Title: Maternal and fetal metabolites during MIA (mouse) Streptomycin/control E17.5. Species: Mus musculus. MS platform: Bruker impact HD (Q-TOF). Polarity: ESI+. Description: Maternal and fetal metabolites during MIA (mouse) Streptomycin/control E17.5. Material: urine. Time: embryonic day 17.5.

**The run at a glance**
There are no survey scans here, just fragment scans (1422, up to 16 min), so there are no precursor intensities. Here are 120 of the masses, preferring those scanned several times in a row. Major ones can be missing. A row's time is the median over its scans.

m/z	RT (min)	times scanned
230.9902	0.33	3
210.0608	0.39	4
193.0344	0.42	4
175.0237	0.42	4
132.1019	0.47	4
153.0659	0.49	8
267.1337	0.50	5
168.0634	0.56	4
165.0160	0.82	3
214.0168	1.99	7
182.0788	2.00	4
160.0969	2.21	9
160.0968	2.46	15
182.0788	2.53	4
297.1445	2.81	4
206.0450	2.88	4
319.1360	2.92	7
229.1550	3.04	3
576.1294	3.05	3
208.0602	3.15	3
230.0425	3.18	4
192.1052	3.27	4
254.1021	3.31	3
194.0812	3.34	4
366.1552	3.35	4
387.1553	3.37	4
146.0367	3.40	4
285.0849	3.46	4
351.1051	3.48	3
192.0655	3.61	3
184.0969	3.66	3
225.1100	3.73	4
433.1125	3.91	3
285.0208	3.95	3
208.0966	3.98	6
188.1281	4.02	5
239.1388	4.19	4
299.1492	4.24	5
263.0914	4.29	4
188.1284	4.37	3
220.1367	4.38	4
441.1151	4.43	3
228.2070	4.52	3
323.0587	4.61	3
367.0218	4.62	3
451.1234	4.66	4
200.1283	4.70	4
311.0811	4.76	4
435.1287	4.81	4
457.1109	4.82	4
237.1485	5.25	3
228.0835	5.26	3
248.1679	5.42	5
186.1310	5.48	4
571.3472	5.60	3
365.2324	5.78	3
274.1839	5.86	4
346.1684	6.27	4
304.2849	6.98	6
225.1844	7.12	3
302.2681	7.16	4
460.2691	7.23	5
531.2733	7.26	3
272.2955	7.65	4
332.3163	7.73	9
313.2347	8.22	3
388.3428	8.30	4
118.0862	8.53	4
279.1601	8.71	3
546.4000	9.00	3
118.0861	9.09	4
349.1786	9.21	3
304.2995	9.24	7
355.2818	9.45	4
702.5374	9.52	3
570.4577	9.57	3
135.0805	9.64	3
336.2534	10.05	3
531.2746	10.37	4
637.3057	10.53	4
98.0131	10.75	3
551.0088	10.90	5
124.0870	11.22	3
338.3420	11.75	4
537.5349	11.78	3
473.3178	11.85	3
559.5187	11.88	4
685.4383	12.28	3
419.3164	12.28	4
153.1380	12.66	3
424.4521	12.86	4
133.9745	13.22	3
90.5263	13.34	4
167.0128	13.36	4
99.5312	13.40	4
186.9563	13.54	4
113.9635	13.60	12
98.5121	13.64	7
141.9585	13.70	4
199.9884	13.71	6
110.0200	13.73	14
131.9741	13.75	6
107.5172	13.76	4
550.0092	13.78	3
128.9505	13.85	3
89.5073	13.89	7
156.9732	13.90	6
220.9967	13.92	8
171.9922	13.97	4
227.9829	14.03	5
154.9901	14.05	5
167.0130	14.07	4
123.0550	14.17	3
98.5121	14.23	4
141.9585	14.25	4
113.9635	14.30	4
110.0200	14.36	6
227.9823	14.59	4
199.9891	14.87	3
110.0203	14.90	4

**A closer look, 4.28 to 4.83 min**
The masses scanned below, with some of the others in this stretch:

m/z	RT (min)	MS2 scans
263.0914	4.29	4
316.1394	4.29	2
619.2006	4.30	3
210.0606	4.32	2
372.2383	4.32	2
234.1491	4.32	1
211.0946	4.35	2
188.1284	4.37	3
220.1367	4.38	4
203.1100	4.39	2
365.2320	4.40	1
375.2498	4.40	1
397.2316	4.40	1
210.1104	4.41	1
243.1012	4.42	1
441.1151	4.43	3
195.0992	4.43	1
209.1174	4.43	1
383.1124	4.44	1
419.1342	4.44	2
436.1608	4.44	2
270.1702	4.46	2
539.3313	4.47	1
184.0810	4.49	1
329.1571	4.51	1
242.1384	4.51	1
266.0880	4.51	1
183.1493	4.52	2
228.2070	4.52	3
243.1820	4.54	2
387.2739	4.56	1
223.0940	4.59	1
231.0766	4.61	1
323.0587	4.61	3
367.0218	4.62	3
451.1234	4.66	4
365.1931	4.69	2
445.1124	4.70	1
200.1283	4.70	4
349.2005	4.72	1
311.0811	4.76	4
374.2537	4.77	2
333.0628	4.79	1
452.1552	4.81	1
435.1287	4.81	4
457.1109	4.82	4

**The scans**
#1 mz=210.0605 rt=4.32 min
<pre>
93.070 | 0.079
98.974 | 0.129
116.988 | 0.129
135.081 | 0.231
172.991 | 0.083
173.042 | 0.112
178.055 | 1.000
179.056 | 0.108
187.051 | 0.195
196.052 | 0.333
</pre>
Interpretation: Formula: undetermined. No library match.

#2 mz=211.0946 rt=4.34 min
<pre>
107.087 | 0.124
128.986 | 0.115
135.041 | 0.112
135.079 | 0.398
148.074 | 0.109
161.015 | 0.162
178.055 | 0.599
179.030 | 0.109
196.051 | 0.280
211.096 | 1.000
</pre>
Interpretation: Tentative composition C9H16NaO4+. This ion alone may not settle the call.

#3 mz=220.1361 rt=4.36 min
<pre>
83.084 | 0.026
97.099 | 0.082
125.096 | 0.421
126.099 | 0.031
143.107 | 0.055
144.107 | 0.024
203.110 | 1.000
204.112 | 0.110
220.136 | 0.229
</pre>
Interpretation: Tentative composition C10H22NO2S+. This ion alone may not settle the call.
Peak formulas, by exact mass: 125.096 C8H13O+ | 143.107 C8H15O2+ (loss of C2H7NS) | 203.110 C10H19O2S+ (loss of NH3) | 220.136 C10H22NO2S+ (precursor)

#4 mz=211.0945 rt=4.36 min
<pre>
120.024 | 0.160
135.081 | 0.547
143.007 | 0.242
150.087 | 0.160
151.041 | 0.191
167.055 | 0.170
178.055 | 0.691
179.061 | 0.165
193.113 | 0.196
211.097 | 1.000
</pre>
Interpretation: Tentative composition C9H16NaO4+. This ion alone may not settle the call.

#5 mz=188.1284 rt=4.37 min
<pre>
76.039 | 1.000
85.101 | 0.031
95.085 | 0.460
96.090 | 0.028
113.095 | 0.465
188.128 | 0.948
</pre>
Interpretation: Ion formula C9H18NO3+; adduct and structure open. Likely class: Carboxylic acids and derivatives.
Peak formulas, by exact mass: 76.039 C2H6NO2+ | 95.085 C7H11+ (loss of C2H7NO3) | 113.095 C7H13O+ (loss of C2H5NO2) | 188.128 C9H18NO3+ (precursor)

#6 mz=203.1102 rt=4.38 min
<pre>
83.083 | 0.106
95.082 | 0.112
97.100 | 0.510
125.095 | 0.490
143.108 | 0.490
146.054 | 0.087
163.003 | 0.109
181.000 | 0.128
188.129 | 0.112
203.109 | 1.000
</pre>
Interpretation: Tentative composition C10H19O2S+. This scan alone may not settle the call.

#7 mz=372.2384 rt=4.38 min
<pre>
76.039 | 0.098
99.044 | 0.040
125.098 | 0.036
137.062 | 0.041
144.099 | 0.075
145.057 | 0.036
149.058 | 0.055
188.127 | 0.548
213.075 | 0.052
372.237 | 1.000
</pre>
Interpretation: Low-mass fragments fit 76.039 C2H6NO2+. Formula: undetermined. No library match.

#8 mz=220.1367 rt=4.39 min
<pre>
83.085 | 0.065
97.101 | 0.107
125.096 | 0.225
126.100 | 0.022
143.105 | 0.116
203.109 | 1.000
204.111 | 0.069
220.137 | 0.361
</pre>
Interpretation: Tentative composition C10H22NO2S+. This ion alone may not settle the call.
Peak formulas, by exact mass: 83.085 C6H11+ | 97.101 C7H13+ | 125.096 C8H13O+ | 203.109 C10H19O2S+ (loss of NH3) | 220.137 C10H22NO2S+ (precursor)

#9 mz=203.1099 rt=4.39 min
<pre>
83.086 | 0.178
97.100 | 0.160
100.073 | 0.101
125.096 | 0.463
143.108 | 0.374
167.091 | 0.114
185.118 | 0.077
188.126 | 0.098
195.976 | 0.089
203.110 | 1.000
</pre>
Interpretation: Tentative composition C10H19O2S+. This scan alone may not settle the call.
Peak formulas, by exact mass: 83.086 C6H11+ | 97.100 C7H13+ | 125.096 C8H13O+ (loss of C2H6OS) | 143.108 C8H15O2+ (loss of C2H4S) | 203.110 C10H19O2S+ (precursor)

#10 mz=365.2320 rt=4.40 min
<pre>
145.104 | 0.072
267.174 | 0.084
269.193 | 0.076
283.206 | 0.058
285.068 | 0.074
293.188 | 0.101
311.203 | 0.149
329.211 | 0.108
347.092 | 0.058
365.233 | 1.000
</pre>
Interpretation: C21H33O5+; most likely C21H32O5 as [M+H]+. No structure assigned.

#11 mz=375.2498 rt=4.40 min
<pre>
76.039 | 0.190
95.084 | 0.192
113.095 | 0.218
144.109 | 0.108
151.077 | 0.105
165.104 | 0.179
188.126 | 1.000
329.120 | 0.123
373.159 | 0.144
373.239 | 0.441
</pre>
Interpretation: Tentative composition C21H36NaO4+. This ion alone may not settle the call. Much of the strong signal is not assigned to this ion.

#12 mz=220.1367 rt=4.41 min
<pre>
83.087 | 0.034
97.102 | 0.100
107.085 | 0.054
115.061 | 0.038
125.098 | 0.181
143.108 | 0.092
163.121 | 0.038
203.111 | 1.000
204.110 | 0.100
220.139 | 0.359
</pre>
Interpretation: Tentative composition C10H22NO2S+. This ion alone may not settle the call.
Peak formulas, by exact mass: 97.102 C7H13+ | 107.085 C8H11+ | 125.098 C8H13O+ | 143.108 C8H15O2+ (loss of C2H7NS) | 203.111 C10H19O2S+ (loss of NH3) | 220.139 C10H22NO2S+ (precursor)

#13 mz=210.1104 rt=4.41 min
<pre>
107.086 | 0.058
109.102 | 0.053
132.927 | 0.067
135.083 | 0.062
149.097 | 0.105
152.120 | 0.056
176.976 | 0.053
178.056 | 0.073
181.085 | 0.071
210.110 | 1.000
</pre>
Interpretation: Ion formula C9H17NNaO3+; adduct and structure open. This ion alone may not settle the call.

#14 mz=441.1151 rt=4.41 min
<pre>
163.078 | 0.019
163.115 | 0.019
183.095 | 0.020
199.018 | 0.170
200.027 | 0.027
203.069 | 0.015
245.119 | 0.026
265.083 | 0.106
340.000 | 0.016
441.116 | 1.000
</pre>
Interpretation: Tentative composition C21H22NaO9+.
Peak formulas, by exact mass: 203.069 C10H12NaO3+ | 245.119 C15H17O3+ | 265.083 C15H14NaO3+

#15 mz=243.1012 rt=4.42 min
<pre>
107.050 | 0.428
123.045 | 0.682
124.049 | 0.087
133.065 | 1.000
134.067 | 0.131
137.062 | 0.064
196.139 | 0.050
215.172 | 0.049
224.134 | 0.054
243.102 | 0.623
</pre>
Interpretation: Tentative composition C15H15O3+. Possibly formed in the source.
Peak formulas, by exact mass: 107.050 C7H7O+ | 123.045 C7H7O2+ | 133.065 C9H9O+ | 243.102 C15H15O3+ (precursor)

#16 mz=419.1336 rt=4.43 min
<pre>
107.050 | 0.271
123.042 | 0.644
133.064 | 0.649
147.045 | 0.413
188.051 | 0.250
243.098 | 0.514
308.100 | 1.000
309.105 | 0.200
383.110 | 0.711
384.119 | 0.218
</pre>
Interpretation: Tentative composition C21H23O9+. This ion alone may not settle the call.

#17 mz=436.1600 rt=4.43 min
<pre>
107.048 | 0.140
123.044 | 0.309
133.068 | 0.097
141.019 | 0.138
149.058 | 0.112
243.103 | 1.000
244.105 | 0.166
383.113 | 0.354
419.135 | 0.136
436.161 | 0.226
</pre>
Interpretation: C21H26NO9+; most likely C21H22O9 as [M+NH4]+. No structure assigned.
Peak formulas, by exact mass: 107.048 C7H7O+ | 123.044 C7H7O2+ | 141.019 C6H5O4+ | 243.103 C15H15O3+ | 383.113 C21H19O7+ (loss of 2 H2O + NH3) | 419.135 C21H23O9+ (loss of NH3) | 436.161 C21H26NO9+ (precursor)
Possible structures for C21H22O9 [M+NH4]+ (probability): Equol 7-O-glucuronide, O=C(O)C1OC(Oc2ccc3c(c2)OCC(c2ccc(O)cc2)C3)C(O)C(O)C1O (0.20) | not listed (0.80)

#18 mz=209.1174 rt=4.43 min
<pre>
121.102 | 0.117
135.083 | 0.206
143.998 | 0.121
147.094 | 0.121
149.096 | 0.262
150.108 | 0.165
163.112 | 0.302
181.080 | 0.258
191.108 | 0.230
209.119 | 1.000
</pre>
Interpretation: Ion formula C12H17O3+; adduct and structure open.

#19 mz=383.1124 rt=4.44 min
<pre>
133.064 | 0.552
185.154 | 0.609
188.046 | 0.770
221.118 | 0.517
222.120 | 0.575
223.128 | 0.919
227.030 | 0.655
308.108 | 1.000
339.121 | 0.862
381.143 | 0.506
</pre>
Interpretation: Tentative composition C21H19O7+. Possibly formed in the source. Much of the strong signal is not assigned to this ion.

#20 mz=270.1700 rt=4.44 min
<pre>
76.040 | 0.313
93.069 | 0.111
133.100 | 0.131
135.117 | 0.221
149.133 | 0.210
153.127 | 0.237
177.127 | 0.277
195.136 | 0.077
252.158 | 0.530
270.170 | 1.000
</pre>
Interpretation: Ion formula C14H24NO4+; adduct and structure open. Likely class: Carboxylic acids and derivatives.
Peak formulas, by exact mass: 76.040 C2H6NO2+ | 93.069 C7H9+ | 133.100 C10H13+ | 135.117 C10H15+ | 149.133 C11H17+ | 153.127 C10H17O+ | 177.127 C12H17O+ (loss of C2H7NO3) | 252.158 C14H22NO3+ (loss of H2O) | 270.170 C14H24NO4+ (precursor)

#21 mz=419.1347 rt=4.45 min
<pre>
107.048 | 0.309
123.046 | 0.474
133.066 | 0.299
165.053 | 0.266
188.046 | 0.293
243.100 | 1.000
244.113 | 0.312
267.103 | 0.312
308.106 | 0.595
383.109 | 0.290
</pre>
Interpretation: Elutes with scan 17, and the two masses fit one molecule, C21H22O9, as [M+NH4]+ there and [M+H]+ here. So this ion is probably C21H23O9+.

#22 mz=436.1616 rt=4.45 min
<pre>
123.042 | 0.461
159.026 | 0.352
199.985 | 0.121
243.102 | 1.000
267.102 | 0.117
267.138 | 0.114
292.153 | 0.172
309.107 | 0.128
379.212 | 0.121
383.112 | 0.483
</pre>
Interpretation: C21H26NO9+; most likely C21H22O9 as [M+NH4]+. No structure assigned.
Peak formulas, by exact mass: 243.102 C15H15O3+ | 267.102 C17H15O3+ | 267.138 C18H19O2+ | 383.112 C21H19O7+ (loss of 2 H2O + NH3)

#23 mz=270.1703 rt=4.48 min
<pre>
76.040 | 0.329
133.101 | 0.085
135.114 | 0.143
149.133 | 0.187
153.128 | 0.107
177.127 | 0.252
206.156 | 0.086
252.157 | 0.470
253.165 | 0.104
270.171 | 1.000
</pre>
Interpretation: C14H24NO4+; most likely C14H23NO4 as [M+H]+. No structure assigned. Likely class: Carboxylic acids and derivatives.
Peak formulas, by exact mass: 76.040 C2H6NO2+ | 133.101 C10H13+ | 149.133 C11H17+ | 153.128 C10H17O+ | 177.127 C12H17O+ (loss of C2H7NO3) | 206.156 C13H20NO+ (loss of CH2O2 + H2O) | 270.171 C14H24NO4+ (precursor)

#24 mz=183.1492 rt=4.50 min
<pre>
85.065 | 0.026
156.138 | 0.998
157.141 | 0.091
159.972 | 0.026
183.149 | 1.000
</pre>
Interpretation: C10H19N2O+; most likely C10H18N2O as [M+H]+. No structure assigned.
Peak formulas, by exact mass: 156.138 C9H18NO+ (loss of HCN) | 183.149 C10H19N2O+ (precursor)

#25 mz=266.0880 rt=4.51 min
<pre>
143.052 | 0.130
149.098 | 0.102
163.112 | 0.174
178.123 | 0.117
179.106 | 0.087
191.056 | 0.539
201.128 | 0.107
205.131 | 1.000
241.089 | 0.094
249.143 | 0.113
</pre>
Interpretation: Neutral losses: C2H5NO2 to 191.056. Formula: undetermined. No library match.

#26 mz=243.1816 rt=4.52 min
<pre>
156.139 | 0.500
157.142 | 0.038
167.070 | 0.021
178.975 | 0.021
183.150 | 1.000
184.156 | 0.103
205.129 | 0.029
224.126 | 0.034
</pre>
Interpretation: Ranked ion formulas (unconfirmed): C11H23N4O2+, score 0.11. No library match.

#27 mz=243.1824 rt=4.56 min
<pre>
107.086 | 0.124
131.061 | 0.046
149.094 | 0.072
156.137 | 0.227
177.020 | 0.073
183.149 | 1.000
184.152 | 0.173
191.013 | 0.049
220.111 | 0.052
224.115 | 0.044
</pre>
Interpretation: Low-mass fragments fit 107.086 C8H11+. Ranked ion formulas (unconfirmed): C11H23N4O2+, score 0.08. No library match.

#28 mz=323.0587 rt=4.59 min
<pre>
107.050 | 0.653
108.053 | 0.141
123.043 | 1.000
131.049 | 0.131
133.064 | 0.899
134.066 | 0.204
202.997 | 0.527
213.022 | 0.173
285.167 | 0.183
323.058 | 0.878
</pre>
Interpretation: Tentative composition C15H15O6S+.
Peak formulas, by exact mass: 107.050 C7H7O+ | 131.049 C9H7O+ | 133.064 C9H9O+ | 213.022 C9H9O4S+ | 323.058 C15H15O6S+ (precursor)
Possible structures for C15H14O6S [M+H]+ (probability): O=S(=O)(O)Oc1ccc(C2COc3cc(O)ccc3C2)cc1 (0.14) | not listed (0.86)

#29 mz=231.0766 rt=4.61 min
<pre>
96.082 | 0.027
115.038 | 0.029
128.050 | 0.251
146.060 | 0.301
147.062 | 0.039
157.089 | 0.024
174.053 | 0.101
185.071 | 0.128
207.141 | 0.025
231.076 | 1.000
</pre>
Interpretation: Tentative composition C12H11N2O3+. The call may need more than this one scan.
Peak formulas, by exact mass: 128.050 C9H6N+ | 146.060 C9H8NO+ (loss of C3H3NO2) | 185.071 C11H9N2O+ (loss of CH2O2) | 231.076 C12H11N2O3+ (precursor)
Possible structures for C12H10N2O3 [M+H]+ (probability): 2-(quinoline-2-carbonylamino)acetic acid, O=C(O)CNC(=O)c1ccc2ccccc2n1 (0.26) | not listed (0.74)

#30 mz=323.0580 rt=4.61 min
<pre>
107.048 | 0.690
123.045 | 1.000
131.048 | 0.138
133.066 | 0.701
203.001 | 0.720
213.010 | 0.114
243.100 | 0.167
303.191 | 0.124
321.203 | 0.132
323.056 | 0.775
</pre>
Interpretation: Tentative composition C15H15O6S+.
Peak formulas, by exact mass: 107.048 C7H7O+ | 123.045 C7H7O2+ | 131.048 C9H7O+ | 133.066 C9H9O+ | 203.001 C7H7O5S+ | 243.100 C15H15O3+ (loss of SO3) | 323.056 C15H15O6S+ (precursor)
Possible structures for C15H14O6S [M+H]+ (probability): O=S(=O)(O)Oc1ccc(C2COc3cc(O)ccc3C2)cc1 (0.18) | not listed (0.82)

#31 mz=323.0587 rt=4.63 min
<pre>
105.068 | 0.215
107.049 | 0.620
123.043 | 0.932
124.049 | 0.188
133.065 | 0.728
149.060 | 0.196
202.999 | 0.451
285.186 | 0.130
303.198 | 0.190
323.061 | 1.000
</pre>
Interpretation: C15H15O6S+; most likely C15H14O6S as [M+H]+. No structure assigned.
Peak formulas, by exact mass: 107.049 C7H7O+ | 123.043 C7H7O2+ | 133.065 C9H9O+ | 149.060 C9H9O2+ | 323.061 C15H15O6S+ (precursor)
Possible structures for C15H14O6S [M+H]+ (probability): O=S(=O)(O)Oc1ccc(C2COc3cc(O)ccc3C2)cc1 (0.29) | not listed (0.71)

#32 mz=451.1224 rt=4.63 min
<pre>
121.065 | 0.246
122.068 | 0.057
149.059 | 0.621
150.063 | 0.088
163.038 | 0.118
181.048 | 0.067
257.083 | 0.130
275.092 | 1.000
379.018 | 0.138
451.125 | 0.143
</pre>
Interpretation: C21H23O11+; most likely C21H22O11 as [M+H]+. No structure assigned.
Peak formulas, by exact mass: 121.065 C8H9O+ | 149.059 C9H9O2+ | 163.038 C9H7O3+ | 257.083 C15H13O4+ | 275.092 C15H15O5+ | 451.125 C21H23O11+ (precursor)

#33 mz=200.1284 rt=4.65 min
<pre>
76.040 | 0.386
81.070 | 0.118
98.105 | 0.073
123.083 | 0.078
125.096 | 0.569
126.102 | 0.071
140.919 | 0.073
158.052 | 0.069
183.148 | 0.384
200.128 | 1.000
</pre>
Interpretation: C10H18NO3+; most likely C10H17NO3 as [M+H]+. No structure assigned.

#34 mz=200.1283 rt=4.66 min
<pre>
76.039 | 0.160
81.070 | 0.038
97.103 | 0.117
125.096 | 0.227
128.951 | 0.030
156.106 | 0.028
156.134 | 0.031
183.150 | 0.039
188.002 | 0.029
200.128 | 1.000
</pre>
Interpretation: C10H18NO3+; most likely C10H17NO3 as [M+H]+. No structure assigned. Likely class: Carboxylic acids and derivatives.
Peak formulas, by exact mass: 76.039 C2H6NO2+ | 81.070 C6H9+ | 97.103 C7H13+ | 125.096 C8H13O+ (loss of C2H5NO2) | 200.128 C10H18NO3+ (precursor)

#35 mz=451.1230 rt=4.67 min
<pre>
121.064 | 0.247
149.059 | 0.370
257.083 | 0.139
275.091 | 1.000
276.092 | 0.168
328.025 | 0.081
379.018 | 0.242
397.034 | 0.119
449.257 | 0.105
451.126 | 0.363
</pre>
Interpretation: Tentative composition C21H23O11+.
Peak formulas, by exact mass: 121.064 C8H9O+ | 149.059 C9H9O2+ | 257.083 C15H13O4+ | 275.091 C15H15O5+ | 451.126 C21H23O11+ (precursor)

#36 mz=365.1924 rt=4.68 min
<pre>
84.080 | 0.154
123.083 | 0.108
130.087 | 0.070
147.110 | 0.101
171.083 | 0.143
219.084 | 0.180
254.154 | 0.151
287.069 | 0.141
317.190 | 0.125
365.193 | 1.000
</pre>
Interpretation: Neutral losses: CH4S to 317.190. Low-mass fragments fit 84.080 C5H10N+. Commonly read as 84.080 (lysine or pipecolate immonium), though other structures fit. Formula: undetermined. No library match.

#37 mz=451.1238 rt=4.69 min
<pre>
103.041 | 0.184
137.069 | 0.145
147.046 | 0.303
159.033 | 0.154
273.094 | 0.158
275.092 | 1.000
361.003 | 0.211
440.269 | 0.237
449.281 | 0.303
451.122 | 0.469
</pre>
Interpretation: Ion formula C21H23O11+; adduct and structure open. This scan alone may not settle the call.

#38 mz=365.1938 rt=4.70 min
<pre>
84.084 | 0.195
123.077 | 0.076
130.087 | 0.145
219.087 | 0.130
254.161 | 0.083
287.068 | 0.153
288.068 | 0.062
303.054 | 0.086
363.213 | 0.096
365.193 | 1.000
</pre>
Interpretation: Tentative composition C18H30NaO6+. The call may need more than this one scan.

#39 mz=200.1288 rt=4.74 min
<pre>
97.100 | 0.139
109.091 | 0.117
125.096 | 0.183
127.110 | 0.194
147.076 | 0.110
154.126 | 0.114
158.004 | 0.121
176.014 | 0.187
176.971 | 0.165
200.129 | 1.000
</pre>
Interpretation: Tentative composition C10H18NO3+.

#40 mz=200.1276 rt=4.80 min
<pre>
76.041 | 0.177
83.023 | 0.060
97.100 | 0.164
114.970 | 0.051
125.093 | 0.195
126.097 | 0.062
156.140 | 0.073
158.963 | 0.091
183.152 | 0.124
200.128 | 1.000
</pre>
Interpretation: Tentative composition C10H18NO3+.

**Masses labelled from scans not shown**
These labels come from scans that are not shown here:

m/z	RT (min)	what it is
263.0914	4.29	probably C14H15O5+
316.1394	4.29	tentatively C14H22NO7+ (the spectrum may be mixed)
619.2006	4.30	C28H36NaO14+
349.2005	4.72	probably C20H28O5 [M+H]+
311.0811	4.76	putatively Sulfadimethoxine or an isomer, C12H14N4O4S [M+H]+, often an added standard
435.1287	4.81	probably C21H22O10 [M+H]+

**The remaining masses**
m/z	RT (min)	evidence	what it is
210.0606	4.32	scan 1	no label
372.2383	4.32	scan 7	no label
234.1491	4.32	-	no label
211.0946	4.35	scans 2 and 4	tentatively C9H16NaO4+
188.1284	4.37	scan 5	C9H18NO3+
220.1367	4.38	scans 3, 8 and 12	tentatively C10H22NO2S+
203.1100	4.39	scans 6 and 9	tentatively C10H19O2S+
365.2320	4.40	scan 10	probably C21H32O5 [M+H]+
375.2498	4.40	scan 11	tentatively C21H36NaO4+ (the spectrum may be mixed)
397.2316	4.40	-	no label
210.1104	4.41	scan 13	probably C9H17NNaO3+
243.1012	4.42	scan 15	tentatively C15H15O3+
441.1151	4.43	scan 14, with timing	probably [M+Na]+ of the molecule that gives 419.1342 (C21H22O9)
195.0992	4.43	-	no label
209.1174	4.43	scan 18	probably C12H17O3+
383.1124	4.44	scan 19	tentatively C21H19O7+ (the spectrum may be mixed)
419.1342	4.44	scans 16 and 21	probably C21H22O9 [M+H]+
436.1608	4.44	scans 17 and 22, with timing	probably [M+NH4]+ of the molecule that gives 419.1342 (C21H22O9)
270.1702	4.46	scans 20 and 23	probably C14H23NO4 [M+H]+
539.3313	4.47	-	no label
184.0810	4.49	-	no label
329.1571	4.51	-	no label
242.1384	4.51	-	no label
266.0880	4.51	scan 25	no label
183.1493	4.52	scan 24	probably C10H18N2O [M+H]+
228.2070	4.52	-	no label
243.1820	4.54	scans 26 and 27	no label
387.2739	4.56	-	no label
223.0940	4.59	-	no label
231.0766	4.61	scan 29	tentatively C12H11N2O3+
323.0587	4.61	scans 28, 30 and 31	probably C15H14O6S [M+H]+
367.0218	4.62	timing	probably [M+2Na-H]+ of the molecule that gives 323.0587 (C15H14O6S)
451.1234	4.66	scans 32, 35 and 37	probably C21H22O11 [M+H]+
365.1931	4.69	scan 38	tentatively C18H30NaO6+
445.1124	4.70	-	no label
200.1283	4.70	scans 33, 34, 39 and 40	probably C10H17NO3 [M+H]+
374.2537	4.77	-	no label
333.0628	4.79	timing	probably [M+Na]+ of the molecule that gives 311.0811 (putatively Sulfadimethoxine or an isomer), often an added standard
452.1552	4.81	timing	probably [M+NH4]+ of the molecule that gives 435.1287 (C21H22O10)
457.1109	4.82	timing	probably [M+Na]+ of the molecule that gives 435.1287 (C21H22O10)

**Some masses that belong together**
- At 4.44 min, 3 masses probably come from one molecule, C21H22O9: 419.1342 [M+H]+, 441.1151 [M+Na]+ and 436.1608 [M+NH4]+.
- At 4.61 min, 2 masses probably come from one molecule, C15H14O6S: 323.0587 [M+H]+ and 367.0218 [M+2Na-H]+.
- At 4.76 min, 2 masses probably come from one molecule, putatively Sulfadimethoxine or an isomer (C12H14N4O4S), often an added standard: 311.0811 [M+H]+ and 333.0628 [M+Na]+.
- At 4.81 min, 3 masses probably come from one molecule, C21H22O10: 435.1287 [M+H]+, 457.1109 [M+Na]+ and 452.1552 [M+NH4]+.